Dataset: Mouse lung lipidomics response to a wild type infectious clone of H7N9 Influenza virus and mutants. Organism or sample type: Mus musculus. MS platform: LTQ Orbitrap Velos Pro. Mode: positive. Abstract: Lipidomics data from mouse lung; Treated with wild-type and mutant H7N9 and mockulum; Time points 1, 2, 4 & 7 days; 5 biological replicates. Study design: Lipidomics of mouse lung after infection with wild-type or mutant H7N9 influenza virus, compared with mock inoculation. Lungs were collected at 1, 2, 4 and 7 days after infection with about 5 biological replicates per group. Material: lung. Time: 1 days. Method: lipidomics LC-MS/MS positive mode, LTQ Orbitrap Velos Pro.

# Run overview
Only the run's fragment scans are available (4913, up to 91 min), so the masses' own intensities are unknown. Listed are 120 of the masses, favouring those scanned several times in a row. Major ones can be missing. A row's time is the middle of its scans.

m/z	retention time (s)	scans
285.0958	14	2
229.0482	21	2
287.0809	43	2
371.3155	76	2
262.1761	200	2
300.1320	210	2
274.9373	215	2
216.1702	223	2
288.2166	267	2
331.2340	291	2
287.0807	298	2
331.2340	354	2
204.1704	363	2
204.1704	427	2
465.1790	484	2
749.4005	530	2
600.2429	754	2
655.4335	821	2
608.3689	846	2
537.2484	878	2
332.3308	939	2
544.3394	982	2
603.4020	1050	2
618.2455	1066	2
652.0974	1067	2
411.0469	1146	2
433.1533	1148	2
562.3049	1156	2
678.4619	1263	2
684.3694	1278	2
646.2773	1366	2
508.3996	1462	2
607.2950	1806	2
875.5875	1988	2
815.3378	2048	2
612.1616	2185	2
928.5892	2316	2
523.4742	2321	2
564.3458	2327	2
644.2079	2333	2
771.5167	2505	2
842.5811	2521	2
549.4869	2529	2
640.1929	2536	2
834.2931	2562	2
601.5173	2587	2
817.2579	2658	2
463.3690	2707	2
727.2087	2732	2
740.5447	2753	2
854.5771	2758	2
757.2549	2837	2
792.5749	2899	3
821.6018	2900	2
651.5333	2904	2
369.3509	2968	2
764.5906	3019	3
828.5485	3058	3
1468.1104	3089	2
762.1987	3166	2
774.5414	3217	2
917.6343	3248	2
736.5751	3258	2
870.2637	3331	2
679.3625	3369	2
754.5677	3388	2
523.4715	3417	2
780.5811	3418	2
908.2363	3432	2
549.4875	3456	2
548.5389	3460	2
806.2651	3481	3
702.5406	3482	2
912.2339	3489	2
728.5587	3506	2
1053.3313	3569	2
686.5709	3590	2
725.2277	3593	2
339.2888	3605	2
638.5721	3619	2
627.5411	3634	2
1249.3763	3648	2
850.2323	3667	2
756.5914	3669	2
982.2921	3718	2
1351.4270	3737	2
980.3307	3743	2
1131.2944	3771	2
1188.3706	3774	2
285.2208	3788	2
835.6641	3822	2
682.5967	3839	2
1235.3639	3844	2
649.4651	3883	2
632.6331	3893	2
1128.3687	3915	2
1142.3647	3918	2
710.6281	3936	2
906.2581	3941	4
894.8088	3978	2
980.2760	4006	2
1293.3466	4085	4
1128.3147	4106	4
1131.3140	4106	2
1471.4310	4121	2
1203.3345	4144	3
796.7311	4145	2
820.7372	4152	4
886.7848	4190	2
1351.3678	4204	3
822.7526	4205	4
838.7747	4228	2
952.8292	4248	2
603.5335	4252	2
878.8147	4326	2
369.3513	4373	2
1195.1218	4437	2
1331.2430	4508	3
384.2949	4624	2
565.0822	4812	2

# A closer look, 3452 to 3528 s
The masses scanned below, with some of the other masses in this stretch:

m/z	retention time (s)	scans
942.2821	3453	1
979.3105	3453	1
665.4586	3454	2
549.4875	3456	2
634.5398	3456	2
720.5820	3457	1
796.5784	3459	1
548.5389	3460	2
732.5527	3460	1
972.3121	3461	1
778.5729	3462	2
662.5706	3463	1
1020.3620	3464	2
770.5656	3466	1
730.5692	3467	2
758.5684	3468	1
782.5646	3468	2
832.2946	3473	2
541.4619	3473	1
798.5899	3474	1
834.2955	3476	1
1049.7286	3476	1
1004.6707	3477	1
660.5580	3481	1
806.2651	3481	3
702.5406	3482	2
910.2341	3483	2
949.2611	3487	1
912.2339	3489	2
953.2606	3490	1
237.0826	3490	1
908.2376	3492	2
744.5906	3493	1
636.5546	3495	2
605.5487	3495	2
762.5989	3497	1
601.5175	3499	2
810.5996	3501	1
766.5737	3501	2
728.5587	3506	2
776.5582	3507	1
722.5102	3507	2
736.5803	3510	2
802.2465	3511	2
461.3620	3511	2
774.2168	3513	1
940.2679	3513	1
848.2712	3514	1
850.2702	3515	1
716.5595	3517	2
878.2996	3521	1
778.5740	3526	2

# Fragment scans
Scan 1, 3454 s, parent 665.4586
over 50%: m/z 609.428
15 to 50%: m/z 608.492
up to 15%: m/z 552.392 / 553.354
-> Tentative composition C42H64O4P+. The selected precursor is its M+2 isotope peak.

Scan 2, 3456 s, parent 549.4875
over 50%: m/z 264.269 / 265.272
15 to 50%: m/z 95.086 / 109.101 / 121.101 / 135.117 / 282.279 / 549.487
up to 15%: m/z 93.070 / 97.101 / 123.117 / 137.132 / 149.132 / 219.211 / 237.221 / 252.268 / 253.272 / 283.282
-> The ion is C35H65O4+. A better scan would help confirm this. Much of the strong signal is not assigned to this ion.

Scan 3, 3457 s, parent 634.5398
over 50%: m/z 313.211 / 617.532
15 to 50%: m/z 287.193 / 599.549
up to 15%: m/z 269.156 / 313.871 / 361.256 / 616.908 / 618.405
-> Tentative composition C39H72NO5+. Much of the strong signal is not assigned to this ion.

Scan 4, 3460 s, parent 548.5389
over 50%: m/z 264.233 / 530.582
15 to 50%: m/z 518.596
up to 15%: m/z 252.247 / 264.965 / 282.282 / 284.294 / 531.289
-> Tentative composition C36H70NO2+. Much of the strong signal is not assigned to this ion.

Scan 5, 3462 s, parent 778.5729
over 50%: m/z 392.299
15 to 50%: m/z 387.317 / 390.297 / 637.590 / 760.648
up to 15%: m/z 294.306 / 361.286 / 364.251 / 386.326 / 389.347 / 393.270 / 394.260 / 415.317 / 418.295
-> Tentative composition C45H81NO7P+.

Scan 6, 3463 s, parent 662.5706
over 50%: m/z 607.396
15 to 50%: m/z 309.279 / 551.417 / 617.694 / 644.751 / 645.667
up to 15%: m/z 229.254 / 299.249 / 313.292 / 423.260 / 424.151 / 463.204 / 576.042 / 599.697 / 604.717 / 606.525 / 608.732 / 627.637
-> Tentative composition C41H76NO5+. Much of the strong signal is not assigned to this ion.

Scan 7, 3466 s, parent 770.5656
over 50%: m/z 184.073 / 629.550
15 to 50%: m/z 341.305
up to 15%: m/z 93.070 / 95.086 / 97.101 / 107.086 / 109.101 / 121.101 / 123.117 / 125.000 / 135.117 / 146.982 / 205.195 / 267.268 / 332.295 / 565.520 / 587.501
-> The ion is C43H81NO8P+. (p = 0.95). Likely class: Glycerophospholipids. A better scan would help confirm this.
Fragment ions: 95.086 C7H11+ | 109.101 C8H13+ | 184.073 C5H15NO4P+ | 341.305 C21H41O3+ | 565.520 C36H69O4+ | 587.501 C38H67O4+ (C5H14NO4P lost) | 629.550 C41H73O4+ (C2H8NO4P lost)

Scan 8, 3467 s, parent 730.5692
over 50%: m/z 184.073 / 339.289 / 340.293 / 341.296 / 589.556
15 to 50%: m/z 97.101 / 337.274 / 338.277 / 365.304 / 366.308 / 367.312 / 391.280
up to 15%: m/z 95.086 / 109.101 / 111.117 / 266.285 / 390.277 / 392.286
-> Tentative composition C41H81NO7P+. A better scan would help confirm this. (p = 0.69).
Fragment ions: 95.086 C7H11+ | 97.101 C7H13+ | 109.101 C8H13+ | 111.117 C8H15+ | 184.073 C5H15NO4P+ | 266.285 C18H36N+ | 337.274 C21H37O3+ | 339.289 C21H39O3+ | 365.304 C23H41O3+ | 390.277 C20H41NO4P+ | 589.556 C39H73O3+ (C2H8NO4P lost)

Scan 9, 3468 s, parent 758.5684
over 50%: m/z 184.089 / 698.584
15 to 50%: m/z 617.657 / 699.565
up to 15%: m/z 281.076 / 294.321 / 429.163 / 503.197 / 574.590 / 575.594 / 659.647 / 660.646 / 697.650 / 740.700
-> Likely formula C42H80NO8P ([M+H]+, ion C42H81NO8P+). (p = 0.89). Likely class: Glycerophospholipids.
Fragment ions: 574.590 C39H76NO+ (C3H5O7P lost)

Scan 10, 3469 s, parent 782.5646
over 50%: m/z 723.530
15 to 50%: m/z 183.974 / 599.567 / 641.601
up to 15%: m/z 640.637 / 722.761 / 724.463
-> Tentative composition C42H82NNaO8P+. (p = 0.58).
Fragment ions: 641.601 C40H82O3P+ (C2NNaO5 lost)

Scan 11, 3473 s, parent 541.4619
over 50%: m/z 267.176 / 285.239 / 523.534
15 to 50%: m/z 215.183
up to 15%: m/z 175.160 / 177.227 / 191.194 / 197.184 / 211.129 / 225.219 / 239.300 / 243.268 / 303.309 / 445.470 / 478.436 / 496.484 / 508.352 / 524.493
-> Tentative composition C36H61O3+. A better scan would help confirm this. Much of the strong signal is not assigned to this ion.

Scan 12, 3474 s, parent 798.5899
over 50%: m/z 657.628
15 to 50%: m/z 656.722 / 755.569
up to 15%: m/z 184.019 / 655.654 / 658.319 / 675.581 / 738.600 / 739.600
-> Tentative composition C45H83NO8P+. The selected precursor is its M+2 isotope peak.

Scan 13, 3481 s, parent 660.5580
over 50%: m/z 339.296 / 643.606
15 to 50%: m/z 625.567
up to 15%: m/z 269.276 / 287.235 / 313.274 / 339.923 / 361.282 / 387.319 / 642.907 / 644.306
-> Tentative composition C41H74NO5+. Much of the strong signal is not assigned to this ion.

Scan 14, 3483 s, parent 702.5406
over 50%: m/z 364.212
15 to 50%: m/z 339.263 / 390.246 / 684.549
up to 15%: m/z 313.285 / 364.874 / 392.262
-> Tentative composition C39H77NO7P+. A better scan would help confirm this.

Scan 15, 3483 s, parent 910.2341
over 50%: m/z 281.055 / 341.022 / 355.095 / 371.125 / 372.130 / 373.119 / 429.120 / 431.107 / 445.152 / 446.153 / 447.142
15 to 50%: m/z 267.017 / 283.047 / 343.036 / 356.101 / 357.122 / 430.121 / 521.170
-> Likely siloxane background ion. A better scan would help confirm this. (p = 0.93)

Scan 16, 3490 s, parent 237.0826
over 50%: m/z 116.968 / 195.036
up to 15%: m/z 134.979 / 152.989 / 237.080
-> Likely inorganic or metal-containing ion. (p = 0.93)

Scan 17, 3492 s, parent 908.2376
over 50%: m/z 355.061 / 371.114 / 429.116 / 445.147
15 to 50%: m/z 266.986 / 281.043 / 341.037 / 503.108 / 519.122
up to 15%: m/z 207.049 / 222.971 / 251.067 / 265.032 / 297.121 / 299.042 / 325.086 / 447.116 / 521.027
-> Likely siloxane background ion. A better scan would help confirm this. (p = 0.93)

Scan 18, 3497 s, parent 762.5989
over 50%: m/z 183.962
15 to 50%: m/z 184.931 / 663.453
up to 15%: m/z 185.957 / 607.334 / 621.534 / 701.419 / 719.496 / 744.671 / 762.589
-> Tentative composition C42H85NO8P+.

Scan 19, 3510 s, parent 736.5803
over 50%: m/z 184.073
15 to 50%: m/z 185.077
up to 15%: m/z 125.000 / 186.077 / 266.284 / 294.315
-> A weak lead: PC O-32:0;O, C40H82NO8P, [M+H]+. (p = 0.83).
Fragment ions: 184.073 C5H15NO4P+ | 266.284 C18H36N+

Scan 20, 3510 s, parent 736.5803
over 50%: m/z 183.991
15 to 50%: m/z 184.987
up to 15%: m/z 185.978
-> Tentative composition C40H83NO8P+. A better scan would help confirm this.

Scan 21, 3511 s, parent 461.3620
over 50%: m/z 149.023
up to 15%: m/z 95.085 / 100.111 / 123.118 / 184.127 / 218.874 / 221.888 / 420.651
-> Likely formula C29H48O4 ([M+H]+, ion C29H49O4+). (p = 0.90).
Fragment ions: 95.085 C7H11+ | 149.023 C8H5O3+
Ranked candidates for C29H48O4 [M+H]+: 0.16 1-O-decyl 2-O-undecyl benzene-1,2-dicarboxylate, CCCCCCCCCCCOC(=O)c1ccccc1C(=O)OCCCCCCCCCC | 0.10 2-henicosoxycarbonylbenzoic acid, CCCCCCCCCCCCCCCCCCCCCOC(=O)c1ccccc1C(=O)O | 0.03 2-O-heptan-2-yl 1-O-tetradecyl benzene-1,2-dicarboxylate, CCCCCCCCCCCCCCOC(=O)c1ccccc1C(=O)OC(C)CCCCC | 0.71 something else

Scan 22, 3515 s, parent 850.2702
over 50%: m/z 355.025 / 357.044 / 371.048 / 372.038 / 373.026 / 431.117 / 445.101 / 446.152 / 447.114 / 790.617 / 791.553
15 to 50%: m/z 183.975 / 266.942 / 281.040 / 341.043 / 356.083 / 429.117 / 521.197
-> Likely siloxane background ion. A better scan would help confirm this. (p = 0.93)

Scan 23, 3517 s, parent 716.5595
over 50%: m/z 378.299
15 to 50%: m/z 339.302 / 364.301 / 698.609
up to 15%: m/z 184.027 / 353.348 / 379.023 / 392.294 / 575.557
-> Likely formula C40H78NO7P ([M+H]+, ion C40H79NO7P+). (p = 0.93). Likely class: Glycerophospholipids. A better scan would help confirm this.
Fragment ions: 364.301 C26H38N+ | 378.299 C23H40NO3+

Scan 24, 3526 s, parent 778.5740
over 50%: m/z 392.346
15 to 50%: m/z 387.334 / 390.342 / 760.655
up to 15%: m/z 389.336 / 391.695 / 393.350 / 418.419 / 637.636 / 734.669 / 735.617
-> The ion is C45H81NO7P+. A better scan would help confirm this.

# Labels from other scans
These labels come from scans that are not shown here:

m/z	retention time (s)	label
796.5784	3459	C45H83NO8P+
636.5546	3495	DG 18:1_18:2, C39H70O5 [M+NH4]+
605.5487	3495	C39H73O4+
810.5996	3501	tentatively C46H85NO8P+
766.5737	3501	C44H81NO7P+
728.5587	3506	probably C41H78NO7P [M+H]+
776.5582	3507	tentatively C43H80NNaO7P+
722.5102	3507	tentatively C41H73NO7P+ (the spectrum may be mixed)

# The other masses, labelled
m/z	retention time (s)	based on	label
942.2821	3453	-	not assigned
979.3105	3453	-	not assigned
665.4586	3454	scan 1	perhaps an isotope peak of C42H64O4P+
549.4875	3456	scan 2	probably C35H65O4+ (the spectrum may be mixed)
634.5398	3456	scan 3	tentatively C39H72NO5+ (the spectrum may be mixed)
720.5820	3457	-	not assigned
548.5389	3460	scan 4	tentatively C36H70NO2+ (the spectrum may be mixed)
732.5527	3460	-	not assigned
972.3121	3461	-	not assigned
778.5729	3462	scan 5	tentatively C45H81NO7P+
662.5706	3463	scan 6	tentatively C41H76NO5+ (the spectrum may be mixed)
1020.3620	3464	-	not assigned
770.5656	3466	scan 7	probably C43H81NO8P+
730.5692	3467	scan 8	tentatively C41H81NO7P+
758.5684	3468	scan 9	probably C42H80NO8P [M+H]+
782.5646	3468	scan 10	tentatively C42H82NNaO8P+
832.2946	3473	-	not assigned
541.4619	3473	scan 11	tentatively C36H61O3+ (the spectrum may be mixed)
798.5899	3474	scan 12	perhaps an isotope peak of C45H83NO8P+
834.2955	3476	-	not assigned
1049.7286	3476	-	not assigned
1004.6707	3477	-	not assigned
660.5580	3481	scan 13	tentatively C41H74NO5+ (the spectrum may be mixed)
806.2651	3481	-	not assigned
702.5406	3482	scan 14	tentatively C39H77NO7P+
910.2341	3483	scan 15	probably a siloxane background ion
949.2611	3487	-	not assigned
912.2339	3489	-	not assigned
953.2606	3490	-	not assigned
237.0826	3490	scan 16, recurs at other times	probably an inorganic or metal-containing ion (perhaps background, or a peak's tail)
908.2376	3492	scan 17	probably a siloxane background ion
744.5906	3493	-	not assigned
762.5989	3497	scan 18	tentatively C42H85NO8P+
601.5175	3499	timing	probably [M+H-H2O]+ of the molecule that gives 636.5546 (DG 18:1_18:2)
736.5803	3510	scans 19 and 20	tentatively PC O-32:0;O, C40H82NO8P [M+H]+
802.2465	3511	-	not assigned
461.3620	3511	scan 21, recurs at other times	probably C29H48O4 [M+H]+ (perhaps background, or a peak's tail)
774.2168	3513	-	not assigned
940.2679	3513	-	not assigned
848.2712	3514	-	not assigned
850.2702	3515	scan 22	probably a siloxane background ion
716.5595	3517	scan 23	probably C40H78NO7P [M+H]+
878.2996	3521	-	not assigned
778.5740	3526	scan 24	probably C45H81NO7P+

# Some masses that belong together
- At 3495 s, 2 masses probably come from one molecule, DG 18:1_18:2 (C39H70O5): 636.5546 [M+NH4]+ and 601.5175 [M+H-H2O]+.